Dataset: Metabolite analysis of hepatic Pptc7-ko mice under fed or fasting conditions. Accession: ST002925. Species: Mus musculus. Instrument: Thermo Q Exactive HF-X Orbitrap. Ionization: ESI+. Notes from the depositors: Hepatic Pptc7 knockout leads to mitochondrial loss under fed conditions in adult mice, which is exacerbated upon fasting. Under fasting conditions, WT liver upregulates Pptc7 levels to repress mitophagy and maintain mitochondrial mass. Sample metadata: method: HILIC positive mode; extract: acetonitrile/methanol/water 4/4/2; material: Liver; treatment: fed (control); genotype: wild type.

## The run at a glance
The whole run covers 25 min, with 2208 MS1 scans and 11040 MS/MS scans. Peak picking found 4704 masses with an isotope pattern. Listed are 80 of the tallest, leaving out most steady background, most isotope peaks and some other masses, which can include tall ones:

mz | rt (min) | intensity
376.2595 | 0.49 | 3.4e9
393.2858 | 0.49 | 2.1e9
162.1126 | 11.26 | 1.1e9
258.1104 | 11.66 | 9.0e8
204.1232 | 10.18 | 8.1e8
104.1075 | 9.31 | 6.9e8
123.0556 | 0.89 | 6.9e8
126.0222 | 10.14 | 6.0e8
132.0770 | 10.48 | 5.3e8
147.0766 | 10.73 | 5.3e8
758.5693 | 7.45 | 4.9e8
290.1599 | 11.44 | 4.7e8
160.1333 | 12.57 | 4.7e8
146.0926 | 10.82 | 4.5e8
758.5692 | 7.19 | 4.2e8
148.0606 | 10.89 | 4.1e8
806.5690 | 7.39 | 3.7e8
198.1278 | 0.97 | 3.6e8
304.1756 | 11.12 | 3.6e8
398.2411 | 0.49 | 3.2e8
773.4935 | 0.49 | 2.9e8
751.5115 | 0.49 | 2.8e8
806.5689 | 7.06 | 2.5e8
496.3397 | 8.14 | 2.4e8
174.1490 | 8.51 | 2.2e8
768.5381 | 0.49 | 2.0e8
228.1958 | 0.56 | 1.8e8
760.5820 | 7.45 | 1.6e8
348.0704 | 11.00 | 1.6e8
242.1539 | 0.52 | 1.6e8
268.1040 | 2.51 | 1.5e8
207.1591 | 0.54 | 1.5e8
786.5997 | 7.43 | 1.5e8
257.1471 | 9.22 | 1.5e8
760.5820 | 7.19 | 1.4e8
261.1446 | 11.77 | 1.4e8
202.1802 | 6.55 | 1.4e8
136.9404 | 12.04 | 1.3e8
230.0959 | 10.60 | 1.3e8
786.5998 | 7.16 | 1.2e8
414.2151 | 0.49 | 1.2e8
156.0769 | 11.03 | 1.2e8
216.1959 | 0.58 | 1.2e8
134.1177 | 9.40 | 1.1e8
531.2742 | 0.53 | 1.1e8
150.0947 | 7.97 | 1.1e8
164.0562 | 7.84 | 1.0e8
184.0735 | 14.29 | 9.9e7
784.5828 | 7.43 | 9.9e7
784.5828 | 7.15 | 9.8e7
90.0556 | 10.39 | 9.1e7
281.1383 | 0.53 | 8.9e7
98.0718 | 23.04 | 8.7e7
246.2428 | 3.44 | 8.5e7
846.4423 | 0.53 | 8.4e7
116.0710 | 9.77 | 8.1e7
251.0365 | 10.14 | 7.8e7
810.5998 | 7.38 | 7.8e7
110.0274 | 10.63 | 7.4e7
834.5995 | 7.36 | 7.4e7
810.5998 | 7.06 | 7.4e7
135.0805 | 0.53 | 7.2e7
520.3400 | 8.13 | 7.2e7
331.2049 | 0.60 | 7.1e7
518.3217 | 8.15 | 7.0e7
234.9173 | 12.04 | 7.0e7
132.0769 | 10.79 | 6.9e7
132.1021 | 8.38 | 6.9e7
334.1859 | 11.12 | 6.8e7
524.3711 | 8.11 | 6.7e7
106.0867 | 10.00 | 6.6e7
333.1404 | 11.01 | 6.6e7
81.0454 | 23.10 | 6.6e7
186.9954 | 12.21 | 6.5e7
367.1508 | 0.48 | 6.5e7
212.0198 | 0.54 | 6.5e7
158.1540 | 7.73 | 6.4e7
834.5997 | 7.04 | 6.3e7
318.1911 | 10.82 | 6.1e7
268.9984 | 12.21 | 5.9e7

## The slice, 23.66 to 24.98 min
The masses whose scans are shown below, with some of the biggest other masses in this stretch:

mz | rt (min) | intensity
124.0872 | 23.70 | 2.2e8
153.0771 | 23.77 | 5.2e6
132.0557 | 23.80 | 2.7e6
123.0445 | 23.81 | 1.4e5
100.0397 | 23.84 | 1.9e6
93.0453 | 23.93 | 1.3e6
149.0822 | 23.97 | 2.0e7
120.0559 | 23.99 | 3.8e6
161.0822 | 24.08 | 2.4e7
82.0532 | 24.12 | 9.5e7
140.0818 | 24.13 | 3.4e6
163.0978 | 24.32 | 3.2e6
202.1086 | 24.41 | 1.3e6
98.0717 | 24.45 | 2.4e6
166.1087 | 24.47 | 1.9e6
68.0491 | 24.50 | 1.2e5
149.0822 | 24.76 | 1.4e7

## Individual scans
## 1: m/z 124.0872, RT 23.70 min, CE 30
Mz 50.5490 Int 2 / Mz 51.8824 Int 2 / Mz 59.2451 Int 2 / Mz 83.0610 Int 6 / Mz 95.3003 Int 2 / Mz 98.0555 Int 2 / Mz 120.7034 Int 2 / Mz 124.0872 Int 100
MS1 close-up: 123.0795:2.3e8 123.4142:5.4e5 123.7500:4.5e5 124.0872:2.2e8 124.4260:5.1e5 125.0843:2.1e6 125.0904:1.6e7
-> The ion is C6H10N3+. A better scan would help confirm this.

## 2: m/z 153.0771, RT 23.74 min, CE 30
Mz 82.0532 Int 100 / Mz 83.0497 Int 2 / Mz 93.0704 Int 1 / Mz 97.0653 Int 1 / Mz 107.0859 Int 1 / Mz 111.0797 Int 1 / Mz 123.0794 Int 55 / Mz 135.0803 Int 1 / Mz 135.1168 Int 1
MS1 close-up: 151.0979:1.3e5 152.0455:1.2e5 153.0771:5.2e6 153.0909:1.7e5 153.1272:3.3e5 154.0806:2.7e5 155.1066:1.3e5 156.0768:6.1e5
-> Likely formula C6H8N4O ([M+H]+, ion C6H9N4O+). Estimated probability 0.83.
Candidates for C6H8N4O [M+H]+, with the chance of each:
8% 2-methyl-5-(nitrosomethyl)pyrimidin-4-amine, Cc1ncc(CN=O)c(N)n1
4% N-(2,6-dimethylpyrimidin-4-yl)nitrous amide, Cc1cc(NN=O)nc(C)n1
88% none of these

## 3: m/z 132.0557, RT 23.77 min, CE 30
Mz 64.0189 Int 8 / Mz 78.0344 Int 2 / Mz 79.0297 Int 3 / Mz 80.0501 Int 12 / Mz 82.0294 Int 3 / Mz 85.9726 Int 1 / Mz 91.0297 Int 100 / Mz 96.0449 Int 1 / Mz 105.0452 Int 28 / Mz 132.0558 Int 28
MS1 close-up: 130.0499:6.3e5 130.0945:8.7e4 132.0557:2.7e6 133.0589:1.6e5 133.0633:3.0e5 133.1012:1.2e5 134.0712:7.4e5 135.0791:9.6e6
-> The ion is C7H6N3+. Estimated probability 1.00.
Fragment ions:
64.0189 C4H2N+ (loss of C3H4N2)
91.0297 C5H3N2+ (loss of C2H3N)
105.0452 C6H5N2+ (loss of HCN)
132.0558 C7H6N3+ precursor

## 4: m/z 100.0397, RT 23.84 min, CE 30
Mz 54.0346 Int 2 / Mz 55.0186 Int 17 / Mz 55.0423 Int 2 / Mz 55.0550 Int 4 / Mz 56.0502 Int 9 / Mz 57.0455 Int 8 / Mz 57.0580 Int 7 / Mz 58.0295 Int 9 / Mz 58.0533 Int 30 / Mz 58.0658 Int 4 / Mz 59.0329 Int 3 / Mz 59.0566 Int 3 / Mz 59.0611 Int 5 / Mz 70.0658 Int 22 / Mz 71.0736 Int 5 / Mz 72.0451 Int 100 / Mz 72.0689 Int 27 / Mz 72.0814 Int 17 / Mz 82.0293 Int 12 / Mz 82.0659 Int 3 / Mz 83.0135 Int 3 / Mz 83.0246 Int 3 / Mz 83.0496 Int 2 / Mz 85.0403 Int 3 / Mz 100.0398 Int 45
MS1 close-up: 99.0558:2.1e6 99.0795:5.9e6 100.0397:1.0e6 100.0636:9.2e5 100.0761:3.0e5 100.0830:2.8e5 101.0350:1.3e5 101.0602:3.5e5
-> Tentative composition C4H6NO2+. Estimated probability 0.67. The spectrum may be mixed.
Candidates for C4H5NO2 [M+H]+, with the chance of each:
16% Succinimide, O=C1CCC(=O)N1
84% none of these
Fragment ions:
55.0186 C3H3O+ (loss of CH3NO)
56.0502 C3H6N+ (loss of CO2)
58.0295 C2H4NO+ (loss of C2H2O)
72.0451 C3H6NO+ (loss of CO)
82.0293 C4H4NO+ (loss of H2O)
100.0398 C4H6NO2+ precursor

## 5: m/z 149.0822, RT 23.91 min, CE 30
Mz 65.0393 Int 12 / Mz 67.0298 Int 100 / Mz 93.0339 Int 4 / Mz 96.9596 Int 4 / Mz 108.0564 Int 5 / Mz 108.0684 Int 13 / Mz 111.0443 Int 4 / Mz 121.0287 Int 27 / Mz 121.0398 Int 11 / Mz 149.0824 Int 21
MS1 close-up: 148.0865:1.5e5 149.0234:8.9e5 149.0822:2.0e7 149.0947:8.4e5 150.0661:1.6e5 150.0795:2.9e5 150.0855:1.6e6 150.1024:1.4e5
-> The ion is C7H9N4+. Estimated probability 0.98.
Candidates for C7H8N4 [M+H]+, with the chance of each:
40% (2,6-dimethylpyrimidin-4-yl)cyanamide, Cc1cc(NC#N)nc(C)n1
8% 5,7-dimethyl-[1,2,4]triazolo[1,5-a]pyrimidine, Cc1cc(C)n2ncnc2n1
6% (4,6-Dimethylpyrimidin-2-yl)cyanamide, Cc1cc(C)nc(NC#N)n1
46% none of these
Fragment ions:
65.0393 C5H5+ (loss of C2H4N4)
67.0298 C3H3N2+ (loss of C4H6N2)
108.0564 C5H6N3+ (loss of C2H3N)
108.0684 C6H8N2+•
149.0824 C7H9N4+ precursor

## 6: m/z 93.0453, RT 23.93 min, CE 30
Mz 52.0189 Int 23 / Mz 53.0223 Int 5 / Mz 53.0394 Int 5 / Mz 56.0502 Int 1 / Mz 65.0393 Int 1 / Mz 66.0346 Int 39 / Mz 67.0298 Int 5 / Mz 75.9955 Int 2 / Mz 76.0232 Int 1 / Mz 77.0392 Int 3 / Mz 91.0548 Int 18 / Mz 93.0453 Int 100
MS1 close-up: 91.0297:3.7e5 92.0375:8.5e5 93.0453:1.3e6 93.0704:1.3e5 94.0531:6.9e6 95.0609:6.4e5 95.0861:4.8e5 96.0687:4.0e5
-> The ion is C5H5N2+. Estimated probability 0.91.
Fragment ions:
52.0189 C3H2N+ (loss of C2H3N)
53.0394 C4H5+ (loss of CN2)
66.0346 C4H4N+ (loss of HCN)
67.0298 C3H3N2+ (loss of C2H2)
93.0453 C5H5N2+ precursor

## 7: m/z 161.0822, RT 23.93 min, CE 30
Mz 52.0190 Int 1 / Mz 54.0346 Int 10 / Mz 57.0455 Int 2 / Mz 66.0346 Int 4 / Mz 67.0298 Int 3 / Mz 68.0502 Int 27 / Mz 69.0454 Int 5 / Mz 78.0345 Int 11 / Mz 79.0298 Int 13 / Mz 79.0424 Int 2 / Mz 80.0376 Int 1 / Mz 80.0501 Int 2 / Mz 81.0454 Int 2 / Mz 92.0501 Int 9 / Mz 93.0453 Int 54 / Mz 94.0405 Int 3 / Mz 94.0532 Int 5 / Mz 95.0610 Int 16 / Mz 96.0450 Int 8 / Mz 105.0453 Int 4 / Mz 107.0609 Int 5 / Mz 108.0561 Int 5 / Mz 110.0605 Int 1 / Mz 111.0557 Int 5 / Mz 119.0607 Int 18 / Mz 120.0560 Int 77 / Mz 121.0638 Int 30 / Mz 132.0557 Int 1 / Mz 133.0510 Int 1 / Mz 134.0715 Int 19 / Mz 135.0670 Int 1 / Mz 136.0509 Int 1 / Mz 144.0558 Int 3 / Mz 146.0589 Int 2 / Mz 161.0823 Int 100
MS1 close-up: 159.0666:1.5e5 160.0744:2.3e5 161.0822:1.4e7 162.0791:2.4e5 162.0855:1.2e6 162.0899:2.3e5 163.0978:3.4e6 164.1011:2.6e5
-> The ion is C8H9N4+. Estimated probability 1.00.
Fragment ions:
54.0346 C3H4N+
66.0346 C4H4N+ (loss of C4H5N3)
67.0298 C3H3N2+ (loss of C5H6N2)
68.0502 C4H6N+ (loss of C4H3N3)
69.0454 C3H5N2+ (loss of C5H4N2)
78.0345 C5H4N+ (loss of C3H5N3)
79.0298 C4H3N2+ (loss of C4H6N2)
92.0501 C6H6N+ (loss of C2H3N3)
93.0453 C5H5N2+ (loss of C3H4N2)
95.0610 C5H7N2+ (loss of C3H2N2)
105.0453 C6H5N2+ (loss of C2H4N2)
107.0609 C6H7N2+ (loss of C2H2N2)
108.0561 C5H6N3+ (loss of C3H3N)
119.0607 C7H7N2+ (loss of CH2N2)
120.0560 C6H6N3+ (loss of C2H3N)
121.0638 C6H7N3+•
134.0715 C7H8N3+ (loss of HCN)
161.0823 C8H9N4+ precursor

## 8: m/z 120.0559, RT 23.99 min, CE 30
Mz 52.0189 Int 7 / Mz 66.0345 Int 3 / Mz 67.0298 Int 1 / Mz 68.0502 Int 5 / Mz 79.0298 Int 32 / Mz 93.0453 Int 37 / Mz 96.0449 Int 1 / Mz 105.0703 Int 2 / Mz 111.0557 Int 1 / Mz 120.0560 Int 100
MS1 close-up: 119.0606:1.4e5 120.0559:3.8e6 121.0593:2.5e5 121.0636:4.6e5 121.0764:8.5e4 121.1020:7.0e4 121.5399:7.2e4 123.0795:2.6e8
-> The ion is C6H6N3+. Estimated probability 1.00.
Fragment ions:
52.0189 C3H2N+ (loss of C3H4N2)
66.0345 C4H4N+ (loss of C2H2N2)
79.0298 C4H3N2+ (loss of C2H3N)
93.0453 C5H5N2+ (loss of HCN)
120.0560 C6H6N3+ precursor

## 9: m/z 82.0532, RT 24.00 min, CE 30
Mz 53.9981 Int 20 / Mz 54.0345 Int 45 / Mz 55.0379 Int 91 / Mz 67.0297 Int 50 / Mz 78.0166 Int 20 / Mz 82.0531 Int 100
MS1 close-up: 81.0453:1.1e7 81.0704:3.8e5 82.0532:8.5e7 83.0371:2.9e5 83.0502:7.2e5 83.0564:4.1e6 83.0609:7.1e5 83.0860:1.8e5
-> Fragments with one fitting formula: 67.0297 C3H3N2+, 54.0345 C3H4N+.

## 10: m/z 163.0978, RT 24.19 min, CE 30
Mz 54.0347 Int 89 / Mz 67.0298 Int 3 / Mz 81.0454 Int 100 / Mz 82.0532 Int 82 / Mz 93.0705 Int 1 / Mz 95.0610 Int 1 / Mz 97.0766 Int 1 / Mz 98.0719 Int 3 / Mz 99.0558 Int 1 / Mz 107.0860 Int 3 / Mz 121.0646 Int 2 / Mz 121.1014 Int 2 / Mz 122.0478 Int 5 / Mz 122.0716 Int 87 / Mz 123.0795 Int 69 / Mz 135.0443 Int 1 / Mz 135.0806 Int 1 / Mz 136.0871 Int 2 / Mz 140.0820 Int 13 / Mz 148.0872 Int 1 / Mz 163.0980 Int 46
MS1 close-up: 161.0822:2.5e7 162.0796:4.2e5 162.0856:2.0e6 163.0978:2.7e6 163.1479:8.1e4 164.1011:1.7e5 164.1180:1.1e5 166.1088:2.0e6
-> The ion is C8H11N4+. Estimated probability 1.00.
Fragment ions:
54.0347 C3H4N+
81.0454 C4H5N2+ (loss of C4H6N2)
122.0716 C6H8N3+ (loss of C2H3N)
123.0795 C6H9N3+•
163.0980 C8H11N4+ precursor

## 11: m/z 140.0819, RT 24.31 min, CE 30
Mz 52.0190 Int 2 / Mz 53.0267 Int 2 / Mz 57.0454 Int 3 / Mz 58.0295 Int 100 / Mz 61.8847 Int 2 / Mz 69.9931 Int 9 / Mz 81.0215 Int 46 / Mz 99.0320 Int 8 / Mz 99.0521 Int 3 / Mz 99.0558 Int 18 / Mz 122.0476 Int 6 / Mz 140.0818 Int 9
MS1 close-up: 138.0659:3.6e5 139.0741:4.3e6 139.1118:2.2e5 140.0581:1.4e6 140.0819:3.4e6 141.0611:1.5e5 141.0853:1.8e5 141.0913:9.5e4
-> The ion is C6H10N3O+. Estimated probability 0.99.
Candidates for C6H9N3O [M+H]+, with the chance of each:
11% 2-methoxy-4,6-dimethyl-1,3,5-triazine, COc1nc(C)nc(C)n1
89% none of these
Fragment ions:
58.0295 C2H4NO+ (loss of C4H6N2)
81.0215 C4H3NO+•
99.0558 C4H7N2O+ (loss of C2H3N)
140.0818 C6H10N3O+ precursor

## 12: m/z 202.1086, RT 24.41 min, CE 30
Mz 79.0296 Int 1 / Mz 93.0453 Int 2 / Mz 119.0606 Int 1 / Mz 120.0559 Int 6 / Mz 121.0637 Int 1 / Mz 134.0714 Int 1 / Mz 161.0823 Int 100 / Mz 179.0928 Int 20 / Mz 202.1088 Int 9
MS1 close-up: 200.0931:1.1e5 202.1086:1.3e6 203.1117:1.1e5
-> The ion is C10H12N5+. Estimated probability 1.00.
Fragment ions:
120.0559 C6H6N3+ (loss of C4H6N2)
161.0823 C8H9N4+ (loss of C2H3N)
202.1088 C10H12N5+ precursor

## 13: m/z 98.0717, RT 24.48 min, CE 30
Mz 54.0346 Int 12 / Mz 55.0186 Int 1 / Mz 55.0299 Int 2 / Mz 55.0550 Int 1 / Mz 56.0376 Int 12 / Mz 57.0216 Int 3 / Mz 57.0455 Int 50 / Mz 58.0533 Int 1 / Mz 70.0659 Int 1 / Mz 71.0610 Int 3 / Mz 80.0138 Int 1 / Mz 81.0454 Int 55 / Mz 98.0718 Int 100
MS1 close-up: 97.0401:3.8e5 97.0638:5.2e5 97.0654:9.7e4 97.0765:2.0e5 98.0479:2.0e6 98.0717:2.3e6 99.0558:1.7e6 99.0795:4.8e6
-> The ion is C4H8N3+. Estimated probability 1.00.
Fragment ions:
54.0346 C3H4N+ (loss of CH4N2)
57.0455 C2H5N2+ (loss of C2H3N)
71.0610 C3H7N2+ (loss of HCN)
81.0454 C4H5N2+ (loss of NH3)
98.0718 C4H8N3+ precursor

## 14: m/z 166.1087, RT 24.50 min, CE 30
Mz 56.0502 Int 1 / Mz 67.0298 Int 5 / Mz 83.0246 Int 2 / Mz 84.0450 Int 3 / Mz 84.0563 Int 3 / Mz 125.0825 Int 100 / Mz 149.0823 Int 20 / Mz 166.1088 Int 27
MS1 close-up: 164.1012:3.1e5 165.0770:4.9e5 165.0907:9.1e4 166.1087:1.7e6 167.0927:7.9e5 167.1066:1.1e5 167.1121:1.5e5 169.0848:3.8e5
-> The ion is C7H12N5+. Estimated probability 1.00.
Fragment ions:
67.0298 C3H3N2+ (loss of C4H9N3)
125.0825 C5H9N4+ (loss of C2H3N)
149.0823 C7H9N4+ (loss of NH3)
166.1088 C7H12N5+ precursor

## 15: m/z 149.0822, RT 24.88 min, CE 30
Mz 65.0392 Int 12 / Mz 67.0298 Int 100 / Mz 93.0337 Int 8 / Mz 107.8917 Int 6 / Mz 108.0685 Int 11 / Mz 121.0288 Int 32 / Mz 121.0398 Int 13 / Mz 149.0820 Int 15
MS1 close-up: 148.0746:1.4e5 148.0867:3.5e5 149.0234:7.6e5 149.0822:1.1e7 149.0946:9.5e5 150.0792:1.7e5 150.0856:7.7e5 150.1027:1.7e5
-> The ion is C7H9N4+. Estimated probability 0.98.
Candidates for C7H8N4 [M+H]+, with the chance of each:
40% (2,6-dimethylpyrimidin-4-yl)cyanamide, Cc1cc(NC#N)nc(C)n1
8% 5,7-dimethyl-[1,2,4]triazolo[1,5-a]pyrimidine, Cc1cc(C)n2ncnc2n1
6% (4,6-Dimethylpyrimidin-2-yl)cyanamide, Cc1cc(C)nc(NC#N)n1
46% none of these
Fragment ions:
65.0392 C5H5+ (loss of C2H4N4)
67.0298 C3H3N2+ (loss of C4H6N2)
108.0685 C6H8N2+•
149.0820 C7H9N4+ precursor

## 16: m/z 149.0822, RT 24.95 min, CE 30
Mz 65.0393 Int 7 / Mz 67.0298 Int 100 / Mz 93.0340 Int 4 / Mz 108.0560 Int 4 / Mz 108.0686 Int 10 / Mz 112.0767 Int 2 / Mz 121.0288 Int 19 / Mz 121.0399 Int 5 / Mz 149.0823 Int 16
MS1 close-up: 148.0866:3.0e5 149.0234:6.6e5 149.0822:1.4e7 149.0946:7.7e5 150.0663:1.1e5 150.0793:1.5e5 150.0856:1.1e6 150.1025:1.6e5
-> The ion is C7H9N4+. Estimated probability 0.98.
Fragment ions:
65.0393 C5H5+ (loss of C2H4N4)
67.0298 C3H3N2+ (loss of C4H6N2)
108.0686 C6H8N2+•
149.0823 C7H9N4+ precursor

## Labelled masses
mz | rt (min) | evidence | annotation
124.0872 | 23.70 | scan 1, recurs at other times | probably C6H10N3+ (perhaps background, or a peak's tail)
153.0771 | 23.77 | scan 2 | probably C6H8N4O [M+H]+
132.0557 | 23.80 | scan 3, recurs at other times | C7H6N3+ (perhaps background, or a peak's tail)
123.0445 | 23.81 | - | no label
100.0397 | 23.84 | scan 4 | tentatively C4H6NO2+ (the spectrum may be mixed)
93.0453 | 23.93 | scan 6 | C5H5N2+
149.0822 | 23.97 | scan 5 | C7H9N4+
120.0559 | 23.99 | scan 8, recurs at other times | C6H6N3+ (perhaps background, or a peak's tail)
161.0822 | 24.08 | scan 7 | C8H9N4+
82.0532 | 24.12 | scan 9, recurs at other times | no label (perhaps background, or a peak's tail)
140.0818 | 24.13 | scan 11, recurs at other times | C6H10N3O+ (perhaps background, or a peak's tail)
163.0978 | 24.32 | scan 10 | C8H11N4+
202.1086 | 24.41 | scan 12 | C10H12N5+
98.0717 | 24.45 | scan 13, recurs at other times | C4H8N3+ (perhaps background, or a peak's tail)
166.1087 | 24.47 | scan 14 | C7H12N5+
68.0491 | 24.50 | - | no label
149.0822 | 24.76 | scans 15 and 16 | C7H9N4+